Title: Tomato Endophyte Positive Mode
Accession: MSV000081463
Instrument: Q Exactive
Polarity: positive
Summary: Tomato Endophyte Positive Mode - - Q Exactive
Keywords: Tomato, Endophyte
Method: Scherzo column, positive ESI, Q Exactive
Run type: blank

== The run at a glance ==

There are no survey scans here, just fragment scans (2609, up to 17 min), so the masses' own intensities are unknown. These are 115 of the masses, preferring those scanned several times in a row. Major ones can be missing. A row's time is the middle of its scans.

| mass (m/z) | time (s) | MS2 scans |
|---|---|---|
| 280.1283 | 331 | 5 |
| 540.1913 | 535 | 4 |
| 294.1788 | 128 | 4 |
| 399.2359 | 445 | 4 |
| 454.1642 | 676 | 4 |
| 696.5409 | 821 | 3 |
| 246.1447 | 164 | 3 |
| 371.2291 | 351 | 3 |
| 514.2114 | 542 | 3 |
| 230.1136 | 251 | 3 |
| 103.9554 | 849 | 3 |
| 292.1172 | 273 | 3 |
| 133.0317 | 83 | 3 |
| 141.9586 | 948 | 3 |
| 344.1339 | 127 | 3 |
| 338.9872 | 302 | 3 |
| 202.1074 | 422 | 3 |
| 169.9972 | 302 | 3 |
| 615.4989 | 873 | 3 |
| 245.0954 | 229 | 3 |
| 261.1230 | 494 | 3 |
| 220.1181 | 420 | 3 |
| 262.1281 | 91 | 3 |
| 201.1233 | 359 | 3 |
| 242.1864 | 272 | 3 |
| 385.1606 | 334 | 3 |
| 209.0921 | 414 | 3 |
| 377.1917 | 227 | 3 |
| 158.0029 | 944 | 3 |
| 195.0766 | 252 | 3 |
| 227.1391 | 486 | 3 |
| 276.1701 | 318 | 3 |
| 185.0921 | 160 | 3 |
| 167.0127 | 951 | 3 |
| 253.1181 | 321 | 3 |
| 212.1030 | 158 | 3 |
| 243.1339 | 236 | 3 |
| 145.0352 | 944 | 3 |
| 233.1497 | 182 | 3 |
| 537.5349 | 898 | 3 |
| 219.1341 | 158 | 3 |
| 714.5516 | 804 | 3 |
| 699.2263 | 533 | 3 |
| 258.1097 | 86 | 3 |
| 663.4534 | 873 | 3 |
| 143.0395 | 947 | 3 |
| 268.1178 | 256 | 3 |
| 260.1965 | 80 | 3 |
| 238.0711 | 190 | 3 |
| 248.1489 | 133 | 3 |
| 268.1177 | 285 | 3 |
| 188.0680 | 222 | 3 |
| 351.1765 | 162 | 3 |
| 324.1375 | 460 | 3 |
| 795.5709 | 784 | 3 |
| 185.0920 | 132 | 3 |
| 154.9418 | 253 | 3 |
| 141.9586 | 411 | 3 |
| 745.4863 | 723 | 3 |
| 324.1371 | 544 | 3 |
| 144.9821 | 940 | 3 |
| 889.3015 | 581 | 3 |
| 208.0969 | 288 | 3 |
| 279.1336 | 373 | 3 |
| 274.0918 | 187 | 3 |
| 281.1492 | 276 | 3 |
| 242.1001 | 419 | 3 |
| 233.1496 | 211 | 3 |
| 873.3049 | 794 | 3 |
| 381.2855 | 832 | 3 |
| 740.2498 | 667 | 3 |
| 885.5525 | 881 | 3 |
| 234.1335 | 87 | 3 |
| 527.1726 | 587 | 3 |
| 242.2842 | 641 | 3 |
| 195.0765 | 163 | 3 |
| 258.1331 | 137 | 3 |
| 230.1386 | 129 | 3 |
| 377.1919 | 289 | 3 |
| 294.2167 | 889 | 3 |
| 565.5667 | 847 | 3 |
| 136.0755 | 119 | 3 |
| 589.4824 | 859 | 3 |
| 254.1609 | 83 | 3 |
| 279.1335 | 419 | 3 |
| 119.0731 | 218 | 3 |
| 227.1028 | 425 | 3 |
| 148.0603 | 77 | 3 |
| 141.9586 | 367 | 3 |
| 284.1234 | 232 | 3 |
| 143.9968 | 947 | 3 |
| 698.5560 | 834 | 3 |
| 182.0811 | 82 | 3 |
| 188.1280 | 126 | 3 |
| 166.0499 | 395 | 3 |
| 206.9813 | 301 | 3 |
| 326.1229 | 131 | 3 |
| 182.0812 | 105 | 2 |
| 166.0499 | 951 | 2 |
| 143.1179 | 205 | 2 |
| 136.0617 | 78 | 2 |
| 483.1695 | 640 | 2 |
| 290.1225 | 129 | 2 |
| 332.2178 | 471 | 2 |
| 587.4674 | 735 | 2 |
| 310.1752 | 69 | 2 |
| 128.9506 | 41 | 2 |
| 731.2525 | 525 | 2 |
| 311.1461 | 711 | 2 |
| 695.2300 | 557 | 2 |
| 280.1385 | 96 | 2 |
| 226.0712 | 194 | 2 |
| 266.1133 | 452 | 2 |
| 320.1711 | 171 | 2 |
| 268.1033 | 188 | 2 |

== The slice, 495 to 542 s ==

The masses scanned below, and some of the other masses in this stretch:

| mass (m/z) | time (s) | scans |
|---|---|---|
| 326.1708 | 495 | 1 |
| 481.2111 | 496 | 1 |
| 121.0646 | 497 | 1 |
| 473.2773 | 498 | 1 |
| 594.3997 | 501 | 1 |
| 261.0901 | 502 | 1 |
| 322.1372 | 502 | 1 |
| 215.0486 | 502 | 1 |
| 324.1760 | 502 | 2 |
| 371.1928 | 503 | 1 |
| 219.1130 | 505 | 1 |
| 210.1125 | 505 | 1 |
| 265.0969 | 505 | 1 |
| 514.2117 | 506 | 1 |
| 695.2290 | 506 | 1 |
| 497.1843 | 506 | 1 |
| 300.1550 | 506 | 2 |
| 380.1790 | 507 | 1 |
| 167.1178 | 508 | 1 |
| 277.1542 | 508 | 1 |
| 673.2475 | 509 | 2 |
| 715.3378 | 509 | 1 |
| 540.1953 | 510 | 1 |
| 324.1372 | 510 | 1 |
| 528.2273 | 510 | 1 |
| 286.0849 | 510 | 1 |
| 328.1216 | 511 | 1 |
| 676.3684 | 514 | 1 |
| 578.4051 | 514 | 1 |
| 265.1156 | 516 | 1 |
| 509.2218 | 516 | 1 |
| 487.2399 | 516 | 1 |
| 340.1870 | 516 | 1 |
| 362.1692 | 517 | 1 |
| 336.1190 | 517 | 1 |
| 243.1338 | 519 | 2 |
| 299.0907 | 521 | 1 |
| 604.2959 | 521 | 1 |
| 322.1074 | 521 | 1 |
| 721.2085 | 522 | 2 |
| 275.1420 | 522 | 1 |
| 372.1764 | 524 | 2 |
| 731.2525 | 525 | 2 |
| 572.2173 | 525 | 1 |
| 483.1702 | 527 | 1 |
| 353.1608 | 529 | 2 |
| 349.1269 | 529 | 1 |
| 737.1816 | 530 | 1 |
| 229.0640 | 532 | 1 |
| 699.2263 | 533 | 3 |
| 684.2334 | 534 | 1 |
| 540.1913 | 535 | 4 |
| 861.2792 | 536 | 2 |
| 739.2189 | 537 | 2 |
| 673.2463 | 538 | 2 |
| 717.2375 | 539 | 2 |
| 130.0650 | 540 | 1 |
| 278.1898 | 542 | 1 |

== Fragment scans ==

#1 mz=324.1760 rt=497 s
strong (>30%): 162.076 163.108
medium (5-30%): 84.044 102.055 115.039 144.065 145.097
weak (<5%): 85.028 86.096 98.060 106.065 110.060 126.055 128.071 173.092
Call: Ion C12H26N3O7+, likely [M+H]+ of C12H25N3O7; structure open. Confidence 0.99.
Annotated peaks:
84.044 C4H6NO+
102.055 C4H8NO2+
106.065 C7H8N+
115.039 C5H7O3+
144.065 C6H10NO3+
145.097 C6H13N2O2+
162.076 C6H12NO4+
163.108 C6H15N2O3+
Candidates for C12H25N3O7 [M+H]+, with the chance of each:
4-O-(6-Amino-6-deoxy-glucopyranosyl)-2-deoxy-streptamine, NCC1OC(OC2C(N)CC(N)C(O)C2O)C(O)C(O)C1O: 27%
Paromamine, NC1CC(N)C(OC2OC(CO)C(O)C(O)C2N)C(O)C1O: 21%
Tobramycin, fragment AB or degraded, NC1CC(N)C(OC2OC(CO)C(O)C(N)C2O)C(O)C1O: 10%
something else: 42%

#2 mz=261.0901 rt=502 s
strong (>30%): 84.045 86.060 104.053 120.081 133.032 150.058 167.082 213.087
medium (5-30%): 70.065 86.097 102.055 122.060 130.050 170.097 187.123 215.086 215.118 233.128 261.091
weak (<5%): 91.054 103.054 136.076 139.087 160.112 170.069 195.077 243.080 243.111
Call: [M+H]+ of C10H16N2O4S; probably PyroGlu-Met, CSCCC(NC(=O)C1CCC(=O)N1)C(=O)O or a near isomer. Confidence 0.75. Likely class: Carboxylic acids and derivatives.
Annotated peaks:
70.065 C4H8N+
84.045 C4H6NO+
86.060 C4H8NO+
86.097 C5H12N+
102.055 C4H8NO2+
104.053 C4H10NS+
120.081 C8H10N+
122.060 C7H8NO+
130.050 C5H8NO3+
133.032 C5H9O2S+
136.076 C8H10NO+
150.058 C5H12NO2S+
167.082 C8H11N2O2+ (C2H6O2S lost)
195.077 C9H11N2O3+
213.087 C9H13N2O4+ (CH4S lost)
215.086 C9H15N2O2S+ (CH2O2 lost)
261.091 precursor

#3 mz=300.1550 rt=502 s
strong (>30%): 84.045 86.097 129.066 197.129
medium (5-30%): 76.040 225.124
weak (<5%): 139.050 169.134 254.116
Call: Ion C13H22N3O5+, likely [M+H]+ of C13H21N3O5; structure open. Confidence 0.80.
Annotated peaks:
76.040 C2H6NO2+
84.045 C4H6NO+
86.097 C5H12N+
129.066 C5H9N2O2+
197.129 C10H17N2O2+
225.124 C11H17N2O3+ (C2H5NO2 lost)

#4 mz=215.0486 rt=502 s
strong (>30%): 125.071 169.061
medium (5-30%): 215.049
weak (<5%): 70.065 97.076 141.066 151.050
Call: Ion formula probably C8H11N2O3S+. Confidence 0.80.
Annotated peaks:
97.076 C5H9N2+
125.071 C6H9N2O+ (C2H2O2S lost)
169.061 C7H9N2O3+ (CH2S lost)
215.049 precursor

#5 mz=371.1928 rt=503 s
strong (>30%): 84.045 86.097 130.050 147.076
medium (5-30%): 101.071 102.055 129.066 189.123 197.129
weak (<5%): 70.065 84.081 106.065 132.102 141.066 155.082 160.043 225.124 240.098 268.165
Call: Ion C16H27N4O6+, likely [M+H]+ of C16H26N4O6; structure open. Confidence 0.79.
Annotated peaks:
70.065 C4H8N+
84.045 C4H6NO+
86.097 C5H12N+
101.071 C4H9N2O+
102.055 C4H8NO2+
129.066 C5H9N2O2+
130.050 C5H8NO3+
147.076 C5H11N2O3+
155.082 C7H11N2O2+
189.123 C8H17N2O3+
197.129 C10H17N2O2+
225.124 C11H17N2O3+
Candidates for C16H26N4O6 [M+H]+, with the chance of each:
CC(C)CC(NC(=O)C1CCC(=O)N1)C(=O)NC(CCC(N)=O)C(=O)O (in silico): 7%
CCC(C)C(NC(=O)C1CCC(=O)N1)C(=O)NC(CCC(N)=O)C(=O)O (in silico): 5%
something else: 88%

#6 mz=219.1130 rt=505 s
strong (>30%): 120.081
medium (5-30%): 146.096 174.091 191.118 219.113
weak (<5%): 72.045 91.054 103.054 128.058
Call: Ion formula C12H15N2O2+; adduct and structure open. Confidence 1.00. Likely class: Carboxylic acids and derivatives.
Annotated peaks:
120.081 C8H10N+ (C4H5NO2 lost)
146.096 C10H12N+ (C2H3NO2 lost)
174.091 C11H12NO+ (CH3NO lost)
191.118 C11H15N2O+ (CO lost)
219.113 precursor

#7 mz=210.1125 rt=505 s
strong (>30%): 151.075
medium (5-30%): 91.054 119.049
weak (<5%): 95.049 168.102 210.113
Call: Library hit: COc1cc(CCNC(C)=O)ccc1O; C11H15NO3; [M+H]+.
Annotated peaks:
91.054 C7H7+ benzyl/tropylium
95.049 C6H7O+
119.049 C8H7O+ (C3H9NO2 lost)
151.075 C9H11O2+ (*CCc1ccc(O)c(OC)c1)
168.102 C9H14NO2+ (C2H2O lost)
210.113 precursor

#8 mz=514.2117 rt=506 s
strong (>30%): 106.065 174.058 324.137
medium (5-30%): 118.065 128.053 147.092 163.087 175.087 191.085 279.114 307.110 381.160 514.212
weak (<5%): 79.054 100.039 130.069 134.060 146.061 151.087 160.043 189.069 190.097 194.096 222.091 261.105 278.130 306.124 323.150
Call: Ion C25H32N5O5S+, likely [M+H]+ of C25H31N5O5S; structure open. Confidence 0.91.
Annotated peaks:
100.039 C4H6NO2+
106.065 C7H8N+
118.065 C8H8N+
128.053 C6H10NS+
147.092 C9H11N2+
151.087 C8H11N2O+
160.043 C6H10NO2S+
163.087 C9H11N2O+
174.058 C7H12NO2S+
175.087 C10H11N2O+
190.097 C10H12N3O+
307.110 C15H19N2O3S+
381.160 C17H25N4O4S+
514.212 precursor
Candidates for C25H31N5O5S [M+H]+, with the chance of each:
CC1(C)SC(CNC(=O)C(NC(=O)CNC(=O)C(N)c2ccccc2)c2ccccc2)NC1C(=O)O (in silico): 11%
something else: 89%

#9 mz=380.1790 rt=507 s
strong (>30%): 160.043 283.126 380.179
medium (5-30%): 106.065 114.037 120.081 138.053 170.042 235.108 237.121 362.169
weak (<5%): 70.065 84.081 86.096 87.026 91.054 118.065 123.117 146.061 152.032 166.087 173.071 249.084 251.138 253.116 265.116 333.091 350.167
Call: Ion C16H27N3NaO6+, likely [M+Na]+ of C16H27N3O6; structure open. Confidence 0.99.
Annotated peaks:
70.065 C4H8N+
84.081 C5H10N+
86.096 C5H12N+
91.054 C7H7+
106.065 C7H8N+
118.065 C8H8N+
120.081 C8H10N+
123.117 C9H15+
138.053 C5H9NNaO2+
146.061 C9H8NO+
152.032 C5H7NNaO3+
166.087 C9H12NO2+
170.042 C5H9NNaO4+
173.071 C10H9N2O+
235.108 C12H15N2O3+
237.121 C10H18N2NaO3+
249.084 C10H14N2NaO4+
253.116 C10H18N2NaO4+
265.116 C11H18N2NaO4+
283.126 C11H20N2NaO5+ (C5H7NO lost)
362.169 C16H25N3NaO5+ (H2O lost)
380.179 precursor

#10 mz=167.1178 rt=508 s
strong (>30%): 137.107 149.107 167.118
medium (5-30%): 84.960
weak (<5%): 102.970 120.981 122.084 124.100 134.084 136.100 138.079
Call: Ion formula C9H15N2O+; adduct and structure open. Confidence 0.99.
Annotated peaks:
137.107 C8H13N2+ (CH2O lost)
149.107 C9H13N2+ (H2O lost)
167.118 precursor

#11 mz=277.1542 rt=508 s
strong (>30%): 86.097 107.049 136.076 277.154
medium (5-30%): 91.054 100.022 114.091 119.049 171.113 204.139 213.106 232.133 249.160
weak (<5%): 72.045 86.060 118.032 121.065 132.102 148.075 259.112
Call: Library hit: Cyclo(Tyr-Leu); C15H20N2O3; [M+H]+; CC(C)CC1NC(=O)C(Cc2ccc(O)cc2)NC1=O. Stereochemistry is not determined.
Annotated peaks:
72.045 C3H6NO+
86.097 C5H12N+
91.054 C7H7+
107.049 C7H7O+
114.091 C6H12NO+
119.049 C8H7O+
121.065 C8H9O+
136.076 C8H10NO+
148.075 C9H10NO+
171.113 C8H15N2O2+
204.139 C13H18NO+ (C2H3NO2 lost)
232.133 C14H18NO2+ (CH3NO lost)
249.160 C14H21N2O2+ (CO lost)
277.154 precursor

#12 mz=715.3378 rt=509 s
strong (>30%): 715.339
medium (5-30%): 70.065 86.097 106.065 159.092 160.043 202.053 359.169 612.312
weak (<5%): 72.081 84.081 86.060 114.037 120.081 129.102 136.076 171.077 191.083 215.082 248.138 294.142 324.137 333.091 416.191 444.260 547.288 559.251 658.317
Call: Fragments with one fitting formula: 171.077 C7H11N2O3+, 159.092 C10H11N2+, 136.076 C8H10NO+, 129.102 C6H13N2O+, 120.081 C8H10N+, 106.065 C7H8N+, 86.097 C5H12N+, 86.060 C4H8NO+, 84.081 C5H10N+, 72.081 C4H10N+, 70.065 C4H8N+. Often a marker: 159.092 (tryptophan immonium), 120.081 (phenylalanine immonium), 86.097 (leucine or isoleucine immonium); isomers are possible. Formula: undetermined. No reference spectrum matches.

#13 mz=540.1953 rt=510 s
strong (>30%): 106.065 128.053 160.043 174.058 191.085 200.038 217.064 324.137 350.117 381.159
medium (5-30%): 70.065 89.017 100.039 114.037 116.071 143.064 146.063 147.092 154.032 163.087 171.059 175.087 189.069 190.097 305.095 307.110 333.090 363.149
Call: Fragments with one fitting formula: 147.092 C9H11N2+, 116.071 C5H10NO2+, 106.065 C7H8N+, 100.039 C4H6NO2+, 70.065 C4H8N+. Formula candidates: C31H30N3O4S+, score 0.24. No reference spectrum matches.

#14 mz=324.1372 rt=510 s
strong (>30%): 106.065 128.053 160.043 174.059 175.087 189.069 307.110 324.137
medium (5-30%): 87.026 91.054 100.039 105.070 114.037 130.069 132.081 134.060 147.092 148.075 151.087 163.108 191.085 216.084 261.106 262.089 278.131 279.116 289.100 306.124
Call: Ion formula C15H22N3O3S+; adduct and structure open. Confidence 1.00. Likely class: Carboxylic acids and derivatives.
Annotated peaks:
87.026 C4H7S+
91.054 C7H7+
100.039 C4H6NO2+
105.070 C8H9+
106.065 C7H8N+
114.037 C5H8NS+
128.053 C6H10NS+
130.069 C6H12NS+
132.081 C9H10N+
134.060 C8H8NO+
147.092 C9H11N2+
148.075 C9H10NO+
151.087 C8H11N2O+
160.043 C6H10NO2S+
163.108 C6H15N2O3+
174.059 C7H12NO2S+
175.087 C10H11N2O+
189.069 C7H13N2O2S+
191.085 C7H15N2O2S+
216.084 C13H14NS+
261.106 C14H17N2OS+ (CH5NO2 lost)
262.089 C14H16NO2S+ (CH6N2O lost)
278.131 C14H20N3OS+ (CH2O2 lost)
279.116 C14H19N2O2S+ (CH3NO lost)
289.100 C15H17N2O2S+ (H2O + NH3 lost)
307.110 C15H19N2O3S+ (NH3 lost)
324.137 precursor

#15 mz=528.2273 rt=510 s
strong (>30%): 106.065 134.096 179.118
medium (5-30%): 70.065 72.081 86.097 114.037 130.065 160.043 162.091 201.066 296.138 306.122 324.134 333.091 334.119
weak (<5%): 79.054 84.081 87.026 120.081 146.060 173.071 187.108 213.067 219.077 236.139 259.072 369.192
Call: Fragments with one fitting formula: 134.096 C9H12N+, 130.065 C9H8N+, 106.065 C7H8N+, 86.097 C5H12N+, 72.081 C4H10N+, 70.065 C4H8N+. Often a marker: 86.097 (leucine or isoleucine immonium), 70.065 (proline immonium); isomers are possible. Formula: undetermined. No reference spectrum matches.

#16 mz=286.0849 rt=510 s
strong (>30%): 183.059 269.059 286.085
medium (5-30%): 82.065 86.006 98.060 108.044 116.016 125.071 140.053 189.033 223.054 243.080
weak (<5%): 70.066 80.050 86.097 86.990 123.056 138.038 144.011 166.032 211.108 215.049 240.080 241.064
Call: Ion formula probably C11H16N3O4S+. Confidence 0.50.
Annotated peaks:
82.065 C5H8N+
86.006 C3H4NS+
98.060 C5H8NO+
108.044 C6H6NO+
116.016 C4H6NOS+
125.071 C6H9N2O+
140.053 C7H10NS+
183.059 C8H11N2OS+
189.033 C6H9N2O3S+ (C5H7NO lost)
223.054 C10H11N2O2S+ (CH5NO2 lost)
243.080 C10H15N2O3S+ (HNCO lost)
269.059 C11H13N2O4S+ (NH3 lost)
286.085 precursor

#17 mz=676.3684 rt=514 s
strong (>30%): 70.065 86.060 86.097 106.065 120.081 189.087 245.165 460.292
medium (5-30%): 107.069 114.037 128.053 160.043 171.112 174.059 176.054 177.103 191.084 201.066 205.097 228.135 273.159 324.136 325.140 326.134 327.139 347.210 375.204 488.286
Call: Fragments with one fitting formula: 120.081 C8H10N+, 106.065 C7H8N+, 86.097 C5H12N+, 86.060 C4H8NO+, 70.065 C4H8N+. Often a marker: 120.081 (phenylalanine immonium), 86.097 (leucine or isoleucine immonium), 70.065 (proline immonium); isomers are possible. Formula: undetermined. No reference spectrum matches.

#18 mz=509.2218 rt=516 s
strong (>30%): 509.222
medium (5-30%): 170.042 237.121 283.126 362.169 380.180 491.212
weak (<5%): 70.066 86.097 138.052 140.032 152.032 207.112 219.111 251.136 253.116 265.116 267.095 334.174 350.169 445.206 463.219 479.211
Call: Ion C21H34N4NaO9+, likely [M+Na]+ of C21H34N4O9; structure open. Confidence 0.95. Likely class: Polypeptides.
Annotated peaks:
70.066 C4H8N+
86.097 C5H12N+
138.052 C5H9NNaO2+
140.032 C4H7NNaO3+
152.032 C5H7NNaO3+
170.042 C5H9NNaO4+
219.111 C10H16N2NaO2+
237.121 C10H18N2NaO3+
253.116 C10H18N2NaO4+
265.116 C11H18N2NaO4+
267.095 C10H16N2NaO5+
283.126 C11H20N2NaO5+
350.169 C15H25N3NaO5+
362.169 C16H25N3NaO5+
380.180 C16H27N3NaO6+
479.211 C20H32N4NaO8+ (CH2O lost)
491.212 C21H32N4NaO8+ (H2O lost)
509.222 precursor

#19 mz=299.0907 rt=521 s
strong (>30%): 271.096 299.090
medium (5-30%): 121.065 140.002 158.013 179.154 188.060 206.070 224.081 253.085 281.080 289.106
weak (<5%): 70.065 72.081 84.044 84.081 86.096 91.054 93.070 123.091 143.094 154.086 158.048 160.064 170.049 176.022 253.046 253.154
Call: Mass differences fit H2O to 281.080, CO to 271.096, CH2O2 to 253.085. Fragments with one fitting formula: 121.065 C8H9O+, 93.070 C7H9+, 86.096 C5H12N+, 84.081 C5H10N+, 84.044 C4H6NO+, 70.065 C4H8N+. Formula: undetermined. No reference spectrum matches.

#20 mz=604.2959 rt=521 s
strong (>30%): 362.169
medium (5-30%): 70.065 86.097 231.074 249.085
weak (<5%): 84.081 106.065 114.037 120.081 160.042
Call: Fragments with one fitting formula: 86.097 C5H12N+, 70.065 C4H8N+. Formula: undetermined. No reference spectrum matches.

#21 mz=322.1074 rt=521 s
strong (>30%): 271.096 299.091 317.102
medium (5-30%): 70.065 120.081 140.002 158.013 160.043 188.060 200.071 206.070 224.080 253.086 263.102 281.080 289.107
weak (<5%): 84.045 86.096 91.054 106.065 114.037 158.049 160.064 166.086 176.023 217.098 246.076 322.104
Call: Likely metal adduct ion. Confidence 0.56.

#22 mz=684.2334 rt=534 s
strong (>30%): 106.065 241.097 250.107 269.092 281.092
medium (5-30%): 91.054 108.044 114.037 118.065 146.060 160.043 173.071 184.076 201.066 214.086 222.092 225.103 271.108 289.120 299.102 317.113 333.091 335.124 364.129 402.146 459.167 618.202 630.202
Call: Fragments with one fitting formula: 118.065 C8H8N+, 108.044 C6H6NO+, 106.065 C7H8N+, 91.054 C7H7+. Formula candidates: C40H34N3O8+, score 0.09. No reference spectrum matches.

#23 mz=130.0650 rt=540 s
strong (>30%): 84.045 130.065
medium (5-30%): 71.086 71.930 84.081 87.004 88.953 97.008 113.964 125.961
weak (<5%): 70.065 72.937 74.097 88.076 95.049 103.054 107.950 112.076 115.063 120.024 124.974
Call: Ion formula C9H8N+; adduct and structure open. Possibly formed in the source.

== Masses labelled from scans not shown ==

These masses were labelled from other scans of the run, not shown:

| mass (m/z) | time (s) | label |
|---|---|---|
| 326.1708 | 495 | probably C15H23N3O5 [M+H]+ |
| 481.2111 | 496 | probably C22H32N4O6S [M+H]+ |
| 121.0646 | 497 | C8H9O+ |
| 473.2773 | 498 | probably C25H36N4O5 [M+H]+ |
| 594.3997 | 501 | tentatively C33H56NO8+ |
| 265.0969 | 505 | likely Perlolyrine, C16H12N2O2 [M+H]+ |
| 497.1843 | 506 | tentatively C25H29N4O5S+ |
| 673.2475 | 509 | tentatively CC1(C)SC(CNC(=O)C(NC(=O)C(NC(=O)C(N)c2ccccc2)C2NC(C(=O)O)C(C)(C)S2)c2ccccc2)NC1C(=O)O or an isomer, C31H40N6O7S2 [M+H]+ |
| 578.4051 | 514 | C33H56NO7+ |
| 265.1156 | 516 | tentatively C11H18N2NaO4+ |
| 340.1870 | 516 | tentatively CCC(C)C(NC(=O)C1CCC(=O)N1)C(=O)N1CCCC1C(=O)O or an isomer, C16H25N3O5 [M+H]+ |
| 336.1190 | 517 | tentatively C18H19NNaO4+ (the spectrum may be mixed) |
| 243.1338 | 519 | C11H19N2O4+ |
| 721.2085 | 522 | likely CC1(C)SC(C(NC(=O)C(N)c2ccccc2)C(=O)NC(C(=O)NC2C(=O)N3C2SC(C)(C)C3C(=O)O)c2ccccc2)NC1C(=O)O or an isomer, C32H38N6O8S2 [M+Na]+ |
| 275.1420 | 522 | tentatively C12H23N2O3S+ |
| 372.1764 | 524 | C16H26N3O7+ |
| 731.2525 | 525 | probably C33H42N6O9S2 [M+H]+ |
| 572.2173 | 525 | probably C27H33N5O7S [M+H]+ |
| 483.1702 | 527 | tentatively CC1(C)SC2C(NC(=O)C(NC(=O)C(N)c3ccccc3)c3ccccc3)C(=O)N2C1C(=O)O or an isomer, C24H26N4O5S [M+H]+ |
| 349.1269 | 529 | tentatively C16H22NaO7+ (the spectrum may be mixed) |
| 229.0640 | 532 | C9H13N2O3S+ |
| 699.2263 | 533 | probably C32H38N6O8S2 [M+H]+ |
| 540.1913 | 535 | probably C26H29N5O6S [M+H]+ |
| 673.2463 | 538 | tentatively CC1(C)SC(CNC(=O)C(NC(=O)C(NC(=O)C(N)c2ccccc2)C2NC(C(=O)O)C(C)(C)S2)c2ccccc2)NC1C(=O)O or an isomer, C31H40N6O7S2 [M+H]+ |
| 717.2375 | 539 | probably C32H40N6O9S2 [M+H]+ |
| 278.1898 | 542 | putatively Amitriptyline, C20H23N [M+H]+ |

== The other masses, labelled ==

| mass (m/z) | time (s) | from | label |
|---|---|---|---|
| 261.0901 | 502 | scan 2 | likely PyroGlu-Met or an isomer, C10H16N2O4S [M+H]+ |
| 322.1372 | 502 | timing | probably [M+Na]+ of the molecule that gives 300.1550 (C13H21N3O5) |
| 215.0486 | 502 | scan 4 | tentatively C8H11N2O3S+ |
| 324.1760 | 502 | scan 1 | probably C12H25N3O7 [M+H]+ |
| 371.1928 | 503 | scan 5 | probably C16H26N4O6 [M+H]+ |
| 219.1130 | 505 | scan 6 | C12H15N2O2+ |
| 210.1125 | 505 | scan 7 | putatively COc1cc(CCNC(C)=O)ccc1O, C11H15NO3 [M+H]+ |
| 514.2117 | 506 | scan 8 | probably C25H31N5O5S [M+H]+ |
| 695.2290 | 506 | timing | probably [M+Na]+ of the molecule that gives 673.2475 (C31H40N6O7S2) |
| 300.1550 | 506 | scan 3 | probably C13H21N3O5 [M+H]+ |
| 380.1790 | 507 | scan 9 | probably C16H27N3O6 [M+Na]+ |
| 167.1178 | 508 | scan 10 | C9H15N2O+ |
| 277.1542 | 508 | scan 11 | putatively Cyclo(Tyr-Leu) or an isomer, C15H20N2O3 [M+H]+ |
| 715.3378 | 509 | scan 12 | unknown |
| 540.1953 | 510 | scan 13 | unknown |
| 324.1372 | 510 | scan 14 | C15H22N3O3S+ |
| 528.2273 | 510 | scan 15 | unknown |
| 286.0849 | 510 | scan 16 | tentatively C11H16N3O4S+ |
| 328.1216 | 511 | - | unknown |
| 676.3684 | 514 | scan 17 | unknown |
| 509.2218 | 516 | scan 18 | probably C21H34N4O9 [M+Na]+ |
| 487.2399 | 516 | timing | probably [M+H]+ of the molecule that gives 509.2218 (C21H34N4O9) |
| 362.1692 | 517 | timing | probably [M+Na]+ of the molecule that gives 340.1870 (tentatively CCC(C)C(NC(=O)C1CCC(=O)N1)C(=O)N1CCCC1C(=O)O or an isomer) |
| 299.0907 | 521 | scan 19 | unknown |
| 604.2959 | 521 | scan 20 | unknown |
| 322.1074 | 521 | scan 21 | probably a metal adduct ion |
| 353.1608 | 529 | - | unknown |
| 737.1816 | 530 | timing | probably [M+K]+ of the molecule that gives 699.2263 (C32H38N6O8S2) |
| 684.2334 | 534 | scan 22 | unknown |
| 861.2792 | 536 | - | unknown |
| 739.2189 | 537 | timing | probably [M+Na]+ of the molecule that gives 717.2375 (C32H40N6O9S2) |
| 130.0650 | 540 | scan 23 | probably C9H8N+ |

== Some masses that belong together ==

- At 506 s, 2 masses probably come from one molecule, C13H21N3O5: 300.1550 [M+H]+ and 322.1372 [M+Na]+.
- At 509 s, 2 masses probably come from one molecule, tentatively CC1(C)SC(CNC(=O)C(NC(=O)C(NC(=O)C(N)c2ccccc2)C2NC(C(=O)O)C(C)(C)S2)c2ccccc2)NC1C(=O)O or an isomer (C31H40N6O7S2): 673.2475 [M+H]+ and 695.2290 [M+Na]+.
- At 516 s, 2 masses probably come from one molecule, C21H34N4O9: 509.2218 [M+Na]+ and 487.2399 [M+H]+.
- At 516 s, 2 masses probably come from one molecule, tentatively CCC(C)C(NC(=O)C1CCC(=O)N1)C(=O)N1CCCC1C(=O)O or an isomer (C16H25N3O5): 340.1870 [M+H]+ and 362.1692 [M+Na]+.
- At 533 s, 2 masses probably come from one molecule, C32H38N6O8S2: 699.2263 [M+H]+ and 737.1816 [M+K]+.
- At 539 s, 2 masses probably come from one molecule, C32H40N6O9S2: 717.2375 [M+H]+ and 739.2189 [M+Na]+.